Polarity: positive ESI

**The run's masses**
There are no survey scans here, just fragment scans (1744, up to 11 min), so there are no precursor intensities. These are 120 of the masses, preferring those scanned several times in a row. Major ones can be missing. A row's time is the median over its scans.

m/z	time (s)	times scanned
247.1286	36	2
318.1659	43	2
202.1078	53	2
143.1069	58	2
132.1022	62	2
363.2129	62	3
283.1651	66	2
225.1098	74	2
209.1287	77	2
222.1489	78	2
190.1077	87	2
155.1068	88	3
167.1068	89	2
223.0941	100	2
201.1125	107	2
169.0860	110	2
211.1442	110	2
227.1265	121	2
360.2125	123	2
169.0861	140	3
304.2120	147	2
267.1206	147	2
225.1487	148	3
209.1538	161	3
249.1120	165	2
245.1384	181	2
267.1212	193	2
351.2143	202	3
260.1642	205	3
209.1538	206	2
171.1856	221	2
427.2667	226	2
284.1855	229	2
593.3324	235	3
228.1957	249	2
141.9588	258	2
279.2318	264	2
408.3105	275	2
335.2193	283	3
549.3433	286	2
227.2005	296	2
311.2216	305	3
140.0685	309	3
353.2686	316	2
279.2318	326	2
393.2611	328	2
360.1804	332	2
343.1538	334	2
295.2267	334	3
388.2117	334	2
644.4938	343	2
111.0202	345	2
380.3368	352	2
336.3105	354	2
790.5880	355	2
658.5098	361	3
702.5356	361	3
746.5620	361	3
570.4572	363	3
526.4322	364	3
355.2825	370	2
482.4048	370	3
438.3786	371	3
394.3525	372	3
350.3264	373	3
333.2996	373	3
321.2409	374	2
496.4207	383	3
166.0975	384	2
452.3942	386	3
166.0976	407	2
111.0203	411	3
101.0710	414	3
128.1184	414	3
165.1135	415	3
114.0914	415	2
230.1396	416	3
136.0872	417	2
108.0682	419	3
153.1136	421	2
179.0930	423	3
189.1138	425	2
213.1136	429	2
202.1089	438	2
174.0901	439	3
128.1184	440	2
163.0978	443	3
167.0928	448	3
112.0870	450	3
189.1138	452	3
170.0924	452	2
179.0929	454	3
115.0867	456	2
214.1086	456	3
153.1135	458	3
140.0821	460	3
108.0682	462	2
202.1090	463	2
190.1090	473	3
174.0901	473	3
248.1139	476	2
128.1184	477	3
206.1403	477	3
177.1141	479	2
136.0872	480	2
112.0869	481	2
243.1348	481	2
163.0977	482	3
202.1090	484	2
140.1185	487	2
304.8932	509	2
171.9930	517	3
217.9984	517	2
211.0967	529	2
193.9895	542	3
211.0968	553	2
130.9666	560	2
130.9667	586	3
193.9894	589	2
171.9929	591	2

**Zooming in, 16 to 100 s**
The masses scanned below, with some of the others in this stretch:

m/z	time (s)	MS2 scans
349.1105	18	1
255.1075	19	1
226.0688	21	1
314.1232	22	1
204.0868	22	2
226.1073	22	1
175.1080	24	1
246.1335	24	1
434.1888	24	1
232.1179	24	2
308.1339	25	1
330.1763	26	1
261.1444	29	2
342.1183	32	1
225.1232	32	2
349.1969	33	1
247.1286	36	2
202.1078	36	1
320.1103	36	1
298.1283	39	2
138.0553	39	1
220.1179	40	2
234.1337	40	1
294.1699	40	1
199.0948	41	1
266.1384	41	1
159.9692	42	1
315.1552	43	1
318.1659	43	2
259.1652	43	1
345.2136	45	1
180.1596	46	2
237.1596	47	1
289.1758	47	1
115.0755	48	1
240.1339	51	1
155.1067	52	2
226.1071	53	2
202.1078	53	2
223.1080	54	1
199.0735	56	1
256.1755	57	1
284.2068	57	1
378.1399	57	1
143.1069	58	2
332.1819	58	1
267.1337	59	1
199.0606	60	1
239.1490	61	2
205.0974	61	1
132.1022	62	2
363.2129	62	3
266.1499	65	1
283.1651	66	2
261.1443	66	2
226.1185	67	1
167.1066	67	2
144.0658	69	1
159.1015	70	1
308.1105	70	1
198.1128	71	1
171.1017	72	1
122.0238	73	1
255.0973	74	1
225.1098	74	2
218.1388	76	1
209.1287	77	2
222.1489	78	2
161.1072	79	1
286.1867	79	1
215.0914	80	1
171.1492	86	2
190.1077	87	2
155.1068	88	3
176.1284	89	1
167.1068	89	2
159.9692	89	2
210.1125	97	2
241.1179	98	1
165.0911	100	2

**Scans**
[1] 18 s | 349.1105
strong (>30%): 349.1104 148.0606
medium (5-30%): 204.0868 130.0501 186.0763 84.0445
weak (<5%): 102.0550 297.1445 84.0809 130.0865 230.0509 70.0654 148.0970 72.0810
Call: Ion formula C12H22NaO10+; adduct and structure open. This ion alone may not settle the call.

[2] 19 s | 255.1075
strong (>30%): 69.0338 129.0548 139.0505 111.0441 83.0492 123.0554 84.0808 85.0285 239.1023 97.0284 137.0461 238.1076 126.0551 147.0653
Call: By mass alone: 147.0653 C6H11O4+, 139.0505 C6H7N2O2+, 137.0461 C5H5N4O+, 126.0551 C6H8NO2+, 123.0554 C6H7N2O+, 84.0808 C5H10N+. Often a marker: 84.0808 (lysine or pipecolate immonium); isomers are possible.

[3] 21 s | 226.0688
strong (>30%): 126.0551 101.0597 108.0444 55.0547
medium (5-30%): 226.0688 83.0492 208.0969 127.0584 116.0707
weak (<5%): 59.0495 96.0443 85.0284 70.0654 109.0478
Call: Ion formula C8H13NNaO5+; adduct and structure open. This ion alone may not settle the call.
Peak formulas, by exact mass: 55.0547 = C4H7+; 59.0495 = C3H7O+; 83.0492 = C5H7O+; 85.0284 = C4H5O2+; 96.0443 = C5H6NO+; 101.0597 = C5H9O2+; 108.0444 = C6H6NO+; 116.0707 = C5H10NO2+; 126.0551 = C6H8NO2+; 226.0688 = C8H13NNaO5+ (precursor)

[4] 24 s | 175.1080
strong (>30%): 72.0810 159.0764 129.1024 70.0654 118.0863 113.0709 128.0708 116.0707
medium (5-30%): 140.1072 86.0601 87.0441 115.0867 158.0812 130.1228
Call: Ion formula C7H15N2O3+; adduct and structure open. Class: Carboxylic acids and derivatives.
Peak formulas, by exact mass: 70.0654 = C4H8N+; 72.0810 = C4H10N+; 86.0601 = C4H8NO+ (C3H7NO2 lost); 87.0441 = C4H7O2+ (C3H8N2O lost); 113.0709 = C5H9N2O+ (C2H6O2 lost); 115.0867 = C5H11N2O+ (C2H4O2 lost); 116.0707 = C5H10NO2+ (C2H5NO lost); 118.0863 = C5H12NO2+ (C2H3NO lost); 128.0708 = C6H10NO2+ (CH5NO lost); 129.1024 = C6H13N2O+ (CH2O2 lost); 158.0812 = C7H12NO3+ (NH3 lost); 159.0764 = C6H11N2O3+ (CH4 lost)

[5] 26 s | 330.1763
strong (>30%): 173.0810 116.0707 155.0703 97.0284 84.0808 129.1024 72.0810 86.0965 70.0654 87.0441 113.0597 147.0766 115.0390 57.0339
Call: Ion formula C12H28NO9+; adduct and structure open.
Peak formulas, by exact mass: 57.0339 = C3H5O+; 87.0441 = C4H7O2+; 97.0284 = C5H5O2+; 113.0597 = C6H9O2+; 115.0390 = C5H7O3+; 155.0703 = C8H11O3+; 173.0810 = C8H13O4+

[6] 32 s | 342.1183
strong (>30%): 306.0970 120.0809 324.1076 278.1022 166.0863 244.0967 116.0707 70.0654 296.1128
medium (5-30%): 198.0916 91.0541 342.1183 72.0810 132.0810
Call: C15H20NO8+; most likely C15H19NO8 as [M+H]+. No structure assigned.
Possible structures for C15H19NO8 [M+H]+ (probability): 15% O=C(O)C(Cc1ccccc1)NC(=O)C1OC(O)C(O)C(O)C1O (in silico); 3% O=CC(O)C(O)C(O)C(O)C(=O)NC(Cc1ccccc1)C(=O)O (in silico); 82% something else
Peak formulas, by exact mass: 70.0654 = C4H8N+; 72.0810 = C4H10N+; 91.0541 = C7H7+; 116.0707 = C5H10NO2+; 120.0809 = C8H10N+; 132.0810 = C9H10N+; 166.0863 = C9H12NO2+; 198.0916 = C13H12NO+; 244.0967 = C14H14NO3+; 278.1022 = C14H16NO5+ (CH2O2 + H2O lost); 296.1128 = C14H18NO6+ (CH2O2 lost); 306.0970 = C15H16NO6+ (2 H2O lost); 324.1076 = C15H18NO7+ (H2O lost); 342.1183 = C15H20NO8+ (precursor)

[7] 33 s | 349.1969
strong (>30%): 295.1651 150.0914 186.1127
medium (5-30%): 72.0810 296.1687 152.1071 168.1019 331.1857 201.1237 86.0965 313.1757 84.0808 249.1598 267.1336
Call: C15H29N2O7+; most likely C15H28N2O7 as [M+H]+. No structure assigned. Class: Carboxylic acids and derivatives.
Peak formulas, by exact mass: 72.0810 = C4H10N+; 84.0808 = C5H10N+; 86.0965 = C5H12N+; 150.0914 = C9H12NO+; 152.1071 = C9H14NO+; 168.1019 = C9H14NO2+; 186.1127 = C9H16NO3+; 201.1237 = C9H17N2O3+; 249.1598 = C14H21N2O2+; 267.1336 = C13H19N2O4+; 295.1651 = C15H23N2O4+ (3 H2O lost); 313.1757 = C15H25N2O5+ (2 H2O lost); 331.1857 = C15H27N2O6+ (H2O lost)

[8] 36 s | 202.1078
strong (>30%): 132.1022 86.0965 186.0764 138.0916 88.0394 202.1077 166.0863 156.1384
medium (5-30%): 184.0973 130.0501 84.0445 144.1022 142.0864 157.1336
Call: C9H16NO4+; most likely C9H15NO4 as [M+H]+. No structure assigned.
Peak formulas, by exact mass: 84.0445 = C4H6NO+; 86.0965 = C5H12N+; 88.0394 = C3H6NO2+; 130.0501 = C5H8NO3+ (C4H8O lost); 132.1022 = C6H14NO2+ (C3H2O2 lost); 138.0916 = C8H12NO+ (CH2O2 + H2O lost); 142.0864 = C7H12NO2+ (C2H4O2 lost); 144.1022 = C7H14NO2+ (C2H2O2 lost); 166.0863 = C9H12NO2+ (2 H2O lost); 184.0973 = C9H14NO3+ (H2O lost); 186.0764 = C8H12NO4+ (CH4 lost); 202.1077 = C9H16NO4+ (precursor)

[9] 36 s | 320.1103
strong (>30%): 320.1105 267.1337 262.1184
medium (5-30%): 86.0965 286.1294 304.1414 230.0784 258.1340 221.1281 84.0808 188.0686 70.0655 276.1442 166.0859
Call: Tentative composition C14H19NNaO6+.
Peak formulas, by exact mass: 70.0655 = C4H8N+; 84.0808 = C5H10N+; 86.0965 = C5H12N+; 166.0859 = C9H12NO2+; 188.0686 = C9H11NNaO2+; 230.0784 = C11H13NNaO3+ (C3H6O3 lost); 262.1184 = C13H19NaO4+•; 320.1105 = C14H19NNaO6+ (precursor)

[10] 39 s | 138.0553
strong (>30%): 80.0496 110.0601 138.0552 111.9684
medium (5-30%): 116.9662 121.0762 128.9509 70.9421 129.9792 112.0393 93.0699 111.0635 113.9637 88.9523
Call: Ion formula C7H8NO2+; adduct and structure open.
Peak formulas, by exact mass: 80.0496 = C5H6N+ (C2H2O2 lost); 110.0601 = C6H8NO+ (CO lost); 112.0393 = C5H6NO2+ (C2H2 lost); 138.0552 = C7H8NO2+ (precursor)

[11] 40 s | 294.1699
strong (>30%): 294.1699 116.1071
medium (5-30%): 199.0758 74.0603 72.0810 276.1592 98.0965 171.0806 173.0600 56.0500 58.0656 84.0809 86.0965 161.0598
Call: Ion formula C16H24NO4+; adduct and structure open.
Peak formulas, by exact mass: 56.0500 = C3H6N+; 58.0656 = C3H8N+; 72.0810 = C4H10N+; 74.0603 = C3H8NO+; 84.0809 = C5H10N+; 86.0965 = C5H12N+; 98.0965 = C6H12N+; 116.1071 = C6H14NO+; 161.0598 = C10H9O2+; 199.0758 = C13H11O2+; 276.1592 = C16H22NO3+ (H2O lost); 294.1699 = C16H24NO4+ (precursor)

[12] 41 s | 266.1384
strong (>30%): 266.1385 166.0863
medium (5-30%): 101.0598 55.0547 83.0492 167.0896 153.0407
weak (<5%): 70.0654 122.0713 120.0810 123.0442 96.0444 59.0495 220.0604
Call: Tentative composition C14H20NO4+.
Peak formulas, by exact mass: 55.0547 = C4H7+; 59.0495 = C3H7O+; 70.0654 = C4H8N+; 83.0492 = C5H7O+; 96.0444 = C5H6NO+; 101.0598 = C5H9O2+; 120.0810 = C8H10N+; 123.0442 = C7H7O2+; 166.0863 = C9H12NO2+; 266.1385 = C14H20NO4+ (precursor)

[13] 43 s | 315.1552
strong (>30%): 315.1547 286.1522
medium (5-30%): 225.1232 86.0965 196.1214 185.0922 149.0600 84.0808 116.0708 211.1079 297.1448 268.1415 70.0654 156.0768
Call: Tentative composition C14H23N2O6+.
Peak formulas, by exact mass: 70.0654 = C4H8N+; 84.0808 = C5H10N+; 86.0965 = C5H12N+; 116.0708 = C5H10NO2+; 149.0600 = C9H9O2+; 185.0922 = C8H13N2O3+; 196.1214 = C10H16N2O2+•; 211.1079 = C10H15N2O3+; 225.1232 = C11H17N2O3+ (C3H6O3 lost); 268.1415 = C13H20N2O4+•; 286.1522 = C13H22N2O5+•; 297.1448 = C14H21N2O5+ (H2O lost); 315.1547 = C14H23N2O6+ (precursor)

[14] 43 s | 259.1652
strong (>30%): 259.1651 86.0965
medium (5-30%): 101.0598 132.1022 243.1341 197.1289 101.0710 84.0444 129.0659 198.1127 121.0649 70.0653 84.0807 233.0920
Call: Ion formula C12H23N2O4+; adduct and structure open. Class: Carboxylic acids and derivatives.
Peak formulas, by exact mass: 70.0653 = C4H8N+; 84.0444 = C4H6NO+; 84.0807 = C5H10N+; 86.0965 = C5H12N+; 101.0598 = C5H9O2+; 101.0710 = C4H9N2O+; 121.0649 = C8H9O+; 129.0659 = C5H9N2O2+; 132.1022 = C6H14NO2+; 197.1289 = C10H17N2O2+ (C2H6O2 lost); 198.1127 = C10H16NO3+ (C2H7NO lost); 243.1341 = C11H19N2O4+ (CH4 lost); 259.1651 = C12H23N2O4+ (precursor)

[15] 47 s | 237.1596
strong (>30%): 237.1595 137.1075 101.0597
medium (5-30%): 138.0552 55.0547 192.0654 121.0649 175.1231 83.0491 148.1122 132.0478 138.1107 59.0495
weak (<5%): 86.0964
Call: Tentative composition C13H21N2O2+.
Peak formulas, by exact mass: 55.0547 = C4H7+; 59.0495 = C3H7O+; 83.0491 = C5H7O+; 86.0964 = C5H12N+; 101.0597 = C5H9O2+; 121.0649 = C8H9O+; 137.1075 = C8H13N2+; 138.0552 = C7H8NO2+ (C6H13N lost); 148.1122 = C10H14N+ (C3H7NO2 lost); 175.1231 = C11H15N2+ (C2H6O2 lost); 237.1595 = C13H21N2O2+ (precursor)

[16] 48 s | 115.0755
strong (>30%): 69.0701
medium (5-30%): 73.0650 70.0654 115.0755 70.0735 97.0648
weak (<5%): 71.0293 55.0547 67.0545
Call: [M+H]+, C6H10O2, CCC1CCC(=O)O1, Gamma-Caprolactone [level 2]. (Organoheterocyclic compounds > Lactones).
Peak formulas, by exact mass: 55.0547 = C4H7+ (C2H4O2 lost); 67.0545 = C5H7+ (CH4O2 lost); 69.0701 = C5H9+ (CH2O2 lost); 73.0650 = C4H9O+ (C2H2O lost); 97.0648 = C6H9O+ (H2O lost); 115.0755 = C6H11O2+ (precursor)

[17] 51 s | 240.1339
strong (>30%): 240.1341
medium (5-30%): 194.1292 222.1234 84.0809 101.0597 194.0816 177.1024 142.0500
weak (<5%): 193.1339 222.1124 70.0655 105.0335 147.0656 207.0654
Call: Ion formula C11H18N3O3+; adduct and structure open.
Possible structures for C11H17N3O3 [M+H]+ (probability): 12% C=C1CC(C(=O)NC(C(=O)O)C(C)C)NC1=N; 5% NC(CCCCNC(=O)C1C=CC=N1)C(=O)O (in silico); 83% something else
Peak formulas, by exact mass: 70.0655 = C4H8N+; 84.0809 = C5H10N+; 101.0597 = C5H9O2+; 105.0335 = C7H5O+; 142.0500 = C6H8NO3+ (C5H10N2 lost); 177.1024 = C10H13N2O+ (CH5NO2 lost); 194.0816 = C10H12NO3+ (CH6N2 lost); 194.1292 = C10H16N3O+ (CH2O2 lost); 222.1234 = C11H16N3O2+ (H2O lost); 240.1341 = C11H18N3O3+ (precursor)

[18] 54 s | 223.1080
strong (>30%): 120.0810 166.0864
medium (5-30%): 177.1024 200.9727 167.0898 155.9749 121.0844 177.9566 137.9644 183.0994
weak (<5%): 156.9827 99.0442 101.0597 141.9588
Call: Likely Glycyl-phenylalanine, NCC(=O)NC(Cc1ccccc1)C(=O)O or a close isomer (C11H14N2O3, [M+H]+). Class: Carboxylic acids and derivatives.
Peak formulas, by exact mass: 99.0442 = C5H7O2+; 101.0597 = C5H9O2+; 120.0810 = C8H10N+; 166.0864 = C9H12NO2+ (C2H3NO lost); 177.1024 = C10H13N2O+ (CH2O2 lost)

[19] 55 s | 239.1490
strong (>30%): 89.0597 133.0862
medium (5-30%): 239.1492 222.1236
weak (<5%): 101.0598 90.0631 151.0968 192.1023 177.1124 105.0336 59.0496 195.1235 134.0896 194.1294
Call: Ion formula C10H23O6+; adduct and structure open. Class: Organooxygen compounds. May be an in-source fragment.
Peak formulas, by exact mass: 89.0597 = C4H9O2+; 133.0862 = C6H13O3+; 239.1492 = C10H23O6+ (precursor)

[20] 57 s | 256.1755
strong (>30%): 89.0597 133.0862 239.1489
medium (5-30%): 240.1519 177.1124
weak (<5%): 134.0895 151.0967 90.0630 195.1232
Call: C10H22O6, seen as [M+NH4]+; assigned to pentaethylene glycol, OCCOCCOCCOCCOCCO. Class: Organooxygen compounds.
Possible structures for C10H22O6 [M+NH4]+ (probability): 91% pentaethylene glycol, OCCOCCOCCOCCOCCO; 9% something else
Peak formulas, by exact mass: 89.0597 = C4H9O2+ from *CCOCCO; 133.0862 = C6H13O3+ from *CCOCCOCCO; 151.0967 = C6H15O4+ from *OCCOCCOCCO; 177.1124 = C8H17O4+ from *CCOCCOCCOCCO; 239.1489 = C10H23O6+ (NH3 lost)

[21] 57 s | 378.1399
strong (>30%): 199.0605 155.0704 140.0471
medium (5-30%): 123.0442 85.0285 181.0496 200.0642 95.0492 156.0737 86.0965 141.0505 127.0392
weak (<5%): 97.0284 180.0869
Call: Ion formula C15H24NO10+; adduct and structure open. Class: Tannins.
Peak formulas, by exact mass: 85.0285 = C4H5O2+; 95.0492 = C6H7O+; 97.0284 = C5H5O2+; 123.0442 = C7H7O2+; 127.0392 = C6H7O3+; 140.0471 = C7H8O3+•; 155.0704 = C8H11O3+; 180.0869 = C6H14NO5+; 181.0496 = C9H9O4+; 199.0605 = C9H11O5+

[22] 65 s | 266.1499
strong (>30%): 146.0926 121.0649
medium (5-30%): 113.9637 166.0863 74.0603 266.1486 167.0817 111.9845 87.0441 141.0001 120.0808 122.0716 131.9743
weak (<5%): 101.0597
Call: C13H20N3O3+; most likely C13H19N3O3 as [M+H]+. No structure assigned.
Peak formulas, by exact mass: 74.0603 = C3H8NO+; 87.0441 = C4H7O2+; 101.0597 = C5H9O2+; 120.0808 = C8H10N+; 121.0649 = C8H9O+; 122.0716 = C6H8N3+; 146.0926 = C5H12N3O2+; 166.0863 = C9H12NO2+; 167.0817 = C8H11N2O2+ (C5H9NO lost); 266.1486 = C13H20N3O3+ (precursor)

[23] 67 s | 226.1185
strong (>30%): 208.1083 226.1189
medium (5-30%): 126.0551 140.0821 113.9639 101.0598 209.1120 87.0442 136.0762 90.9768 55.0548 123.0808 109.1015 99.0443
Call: C10H16N3O3+; most likely C10H15N3O3 as [M+H]+. No structure assigned.
Possible structures for C10H15N3O3 [M+H]+ (probability): 7% O=C(O)CCCn1nc2n(c1=O)CCCC2; 7% 4-[(4-methoxy-6-methylpyrimidin-2-yl)amino]butanoic acid, COc1cc(C)nc(NCCCC(=O)O)n1; 86% something else
Peak formulas, by exact mass: 55.0548 = C4H7+; 87.0442 = C4H7O2+; 99.0443 = C5H7O2+; 101.0598 = C5H9O2+; 109.1015 = C8H13+; 123.0808 = C8H11O+; 126.0551 = C6H8NO2+; 136.0762 = C8H10NO+ (C2H6N2O2 lost); 140.0821 = C6H10N3O+ (C4H6O2 lost); 208.1083 = C10H14N3O2+ (H2O lost); 226.1189 = C10H16N3O3+ (precursor)

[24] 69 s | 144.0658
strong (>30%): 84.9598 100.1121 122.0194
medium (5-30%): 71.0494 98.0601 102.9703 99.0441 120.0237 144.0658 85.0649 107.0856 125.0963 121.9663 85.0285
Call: Tentative composition C6H10NO3+. This spectrum alone may not be enough to confirm it. Some main peaks are unassigned, so the spectrum may be mixed.

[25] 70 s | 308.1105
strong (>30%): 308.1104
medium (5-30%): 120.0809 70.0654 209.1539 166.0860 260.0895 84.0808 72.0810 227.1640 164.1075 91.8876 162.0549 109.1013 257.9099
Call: Ion formula C13H19NNaO6+; adduct and structure open. This ion alone may not settle the call.
Peak formulas, by exact mass: 70.0654 = C4H8N+; 72.0810 = C4H10N+; 84.0808 = C5H10N+; 109.1013 = C8H13+; 120.0809 = C8H10N+; 162.0549 = C9H8NO2+; 164.1075 = C10H14NO+; 166.0860 = C9H12NO2+; 260.0895 = C12H15NNaO4+ (CH4O2 lost); 308.1104 = C13H19NNaO6+ (precursor)

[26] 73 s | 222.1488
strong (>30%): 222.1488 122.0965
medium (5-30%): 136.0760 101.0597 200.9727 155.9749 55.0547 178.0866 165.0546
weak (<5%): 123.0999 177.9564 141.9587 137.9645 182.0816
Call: Ion formula C13H20NO2+; adduct and structure open.
Peak formulas, by exact mass: 55.0547 = C4H7+; 101.0597 = C5H9O2+; 122.0965 = C8H12N+; 136.0760 = C8H10NO+ (C5H10O lost); 178.0866 = C10H12NO2+ (C3H8 lost); 222.1488 = C13H20NO2+ (precursor)

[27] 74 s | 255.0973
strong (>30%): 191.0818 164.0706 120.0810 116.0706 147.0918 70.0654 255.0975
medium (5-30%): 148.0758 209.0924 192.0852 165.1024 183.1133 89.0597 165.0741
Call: Ion formula C11H15N2O5+; adduct and structure open. Class: Carboxylic acids and derivatives.
Peak formulas, by exact mass: 70.0654 = C4H8N+; 89.0597 = C4H9O2+; 116.0706 = C5H10NO2+; 120.0810 = C8H10N+; 147.0918 = C9H11N2+; 148.0758 = C9H10NO+; 164.0706 = C9H10NO2+ (C2H5NO3 lost); 165.1024 = C9H13N2O+ (C2H2O4 lost); 183.1133 = C9H15N2O2+ (C2O3 lost); 191.0818 = C10H11N2O2+ (CH2O2 + H2O lost); 209.0924 = C10H13N2O3+ (CH2O2 lost); 255.0975 = C11H15N2O5+ (precursor)

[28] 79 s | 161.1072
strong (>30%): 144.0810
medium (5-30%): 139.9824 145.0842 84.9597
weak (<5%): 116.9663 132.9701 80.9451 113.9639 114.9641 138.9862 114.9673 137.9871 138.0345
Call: C10H13N2+; most likely C10H12N2 as [M+H]+. No structure assigned. Class: Indoles and derivatives.
Possible structures for C10H12N2 [M+H]+ (probability): 38% Tryptamine, NCCc1c[nH]c2ccccc12; 3% 1-(1H-indol-3-yl)ethanamine, CC(N)c1c[nH]c2ccccc12; 59% something else
Peak formulas, by exact mass: 144.0810 = C10H10N+ (NH3 lost)

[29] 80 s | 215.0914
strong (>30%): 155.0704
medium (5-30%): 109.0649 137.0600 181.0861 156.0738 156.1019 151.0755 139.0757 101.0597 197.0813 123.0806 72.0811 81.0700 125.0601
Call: C10H15O5+; most likely C10H14O5 as [M+H]+. No structure assigned.
Peak formulas, by exact mass: 81.0700 = C6H9+; 101.0597 = C5H9O2+; 109.0649 = C7H9O+; 123.0806 = C8H11O+ (C2H4O4 lost); 125.0601 = C7H9O2+ (C3H6O3 lost); 137.0600 = C8H9O2+ (C2H6O3 lost); 139.0757 = C8H11O2+ (C2H4O3 lost); 151.0755 = C9H11O2+ (CH2O2 + H2O lost); 155.0704 = C8H11O3+ (C2H4O2 lost); 197.0813 = C10H13O4+ (H2O lost)

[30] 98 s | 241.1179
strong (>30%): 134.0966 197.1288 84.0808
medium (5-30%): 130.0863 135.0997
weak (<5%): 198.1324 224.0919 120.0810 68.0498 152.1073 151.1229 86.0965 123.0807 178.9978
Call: C11H17N2O4+; most likely C11H16N2O4 as [M+H]+. No structure assigned. Class: Carboxylic acids and derivatives.
Possible structures for C11H16N2O4 [M+H]+ (probability): 12% NC(CCCCn1cccc1C(=O)O)C(=O)O (in silico); 88% something else
Peak formulas, by exact mass: 84.0808 = C5H10N+; 130.0863 = C6H12NO2+; 134.0966 = C9H12N+; 197.1288 = C10H17N2O2+ (CO2 lost)

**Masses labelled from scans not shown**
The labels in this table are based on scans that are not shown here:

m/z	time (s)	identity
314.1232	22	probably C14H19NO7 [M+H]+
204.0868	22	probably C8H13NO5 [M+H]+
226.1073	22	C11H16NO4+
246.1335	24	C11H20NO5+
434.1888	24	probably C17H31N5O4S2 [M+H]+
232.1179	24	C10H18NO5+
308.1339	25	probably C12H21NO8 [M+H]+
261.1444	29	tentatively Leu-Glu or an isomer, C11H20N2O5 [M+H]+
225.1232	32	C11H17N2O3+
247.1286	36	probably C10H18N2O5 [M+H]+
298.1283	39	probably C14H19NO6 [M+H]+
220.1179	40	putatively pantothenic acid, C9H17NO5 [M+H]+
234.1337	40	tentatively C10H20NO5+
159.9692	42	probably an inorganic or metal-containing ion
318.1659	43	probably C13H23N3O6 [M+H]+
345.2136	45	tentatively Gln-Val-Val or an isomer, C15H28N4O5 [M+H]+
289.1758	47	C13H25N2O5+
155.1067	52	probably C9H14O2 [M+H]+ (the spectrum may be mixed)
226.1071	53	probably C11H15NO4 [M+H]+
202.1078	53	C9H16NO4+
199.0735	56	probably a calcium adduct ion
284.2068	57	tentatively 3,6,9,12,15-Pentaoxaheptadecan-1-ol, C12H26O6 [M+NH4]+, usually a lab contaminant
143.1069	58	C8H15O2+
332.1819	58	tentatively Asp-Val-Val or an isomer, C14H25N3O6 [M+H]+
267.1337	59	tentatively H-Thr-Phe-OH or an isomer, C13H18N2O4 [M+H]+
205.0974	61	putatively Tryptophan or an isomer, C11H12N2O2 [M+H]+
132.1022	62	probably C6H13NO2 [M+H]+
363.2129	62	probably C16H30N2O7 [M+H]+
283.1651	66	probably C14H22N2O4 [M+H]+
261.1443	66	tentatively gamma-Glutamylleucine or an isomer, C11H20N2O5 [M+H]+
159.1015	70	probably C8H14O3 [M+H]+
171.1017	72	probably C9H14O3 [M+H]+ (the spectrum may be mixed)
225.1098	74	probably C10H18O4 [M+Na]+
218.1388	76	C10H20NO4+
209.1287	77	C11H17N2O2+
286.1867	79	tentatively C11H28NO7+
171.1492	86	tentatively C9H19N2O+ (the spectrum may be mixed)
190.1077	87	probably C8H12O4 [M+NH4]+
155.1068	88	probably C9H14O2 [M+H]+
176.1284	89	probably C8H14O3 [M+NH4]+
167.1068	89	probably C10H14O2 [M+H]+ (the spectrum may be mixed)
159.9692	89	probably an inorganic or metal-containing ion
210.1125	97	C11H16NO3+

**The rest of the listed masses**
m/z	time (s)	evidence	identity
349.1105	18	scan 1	probably C12H22NaO10+
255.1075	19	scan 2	not assigned
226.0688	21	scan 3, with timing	probably [M+Na]+ of the molecule that gives 204.0868 (C8H13NO5)
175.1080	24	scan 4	C7H15N2O3+
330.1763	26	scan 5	C12H28NO9+
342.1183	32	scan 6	probably C15H19NO8 [M+H]+
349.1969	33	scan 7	probably C15H28N2O7 [M+H]+
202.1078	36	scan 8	probably C9H15NO4 [M+H]+
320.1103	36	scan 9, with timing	probably [M+Na]+ of the molecule that gives 298.1283 (C14H19NO6)
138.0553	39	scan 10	C7H8NO2+
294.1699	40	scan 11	C16H24NO4+
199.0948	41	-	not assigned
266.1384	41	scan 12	tentatively C14H20NO4+
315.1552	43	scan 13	tentatively C14H23N2O6+
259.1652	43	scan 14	C12H23N2O4+
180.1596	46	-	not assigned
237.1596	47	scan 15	tentatively C13H21N2O2+
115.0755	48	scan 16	putatively Gamma-Caprolactone, C6H10O2 [M+H]+
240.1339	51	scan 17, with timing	probably [M+NH4]+ of the molecule that gives 223.1080 (likely Glycyl-phenylalanine or an isomer)
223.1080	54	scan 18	likely Glycyl-phenylalanine or an isomer, C11H14N2O3 [M+H]+
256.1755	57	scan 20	pentaethylene glycol, C10H22O6 [M+NH4]+, usually a lab contaminant
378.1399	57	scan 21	C15H24NO10+
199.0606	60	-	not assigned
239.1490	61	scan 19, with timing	probably [M+H]+ of the molecule that gives 256.1755 (pentaethylene glycol), usually a lab contaminant
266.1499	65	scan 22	probably C13H19N3O3 [M+H]+
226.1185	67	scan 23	probably C10H15N3O3 [M+H]+
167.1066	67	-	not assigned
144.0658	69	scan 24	tentatively C6H10NO3+ (the spectrum may be mixed)
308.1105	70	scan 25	probably C13H19NNaO6+
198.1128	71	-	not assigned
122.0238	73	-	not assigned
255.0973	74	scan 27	C11H15N2O5+
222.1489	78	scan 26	C13H20NO2+
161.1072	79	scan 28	probably C10H12N2 [M+H]+
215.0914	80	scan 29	probably C10H14O5 [M+H]+
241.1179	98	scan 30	probably C11H16N2O4 [M+H]+
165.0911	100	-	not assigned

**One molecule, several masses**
- At 22 s, 2 masses probably come from one molecule, C8H13NO5: 204.0868 [M+H]+ and 226.0688 [M+Na]+.
- At 39 s, 2 masses probably come from one molecule, C14H19NO6: 298.1283 [M+H]+ and 320.1103 [M+Na]+.
- At 54 s, 2 masses probably come from one molecule, likely Glycyl-phenylalanine or an isomer (C11H14N2O3): 223.1080 [M+H]+ and 240.1339 [M+NH4]+.
- At 57 s, 2 masses probably come from one molecule, pentaethylene glycol (C10H22O6), usually a lab contaminant: 256.1755 [M+NH4]+ and 239.1490 [M+H]+.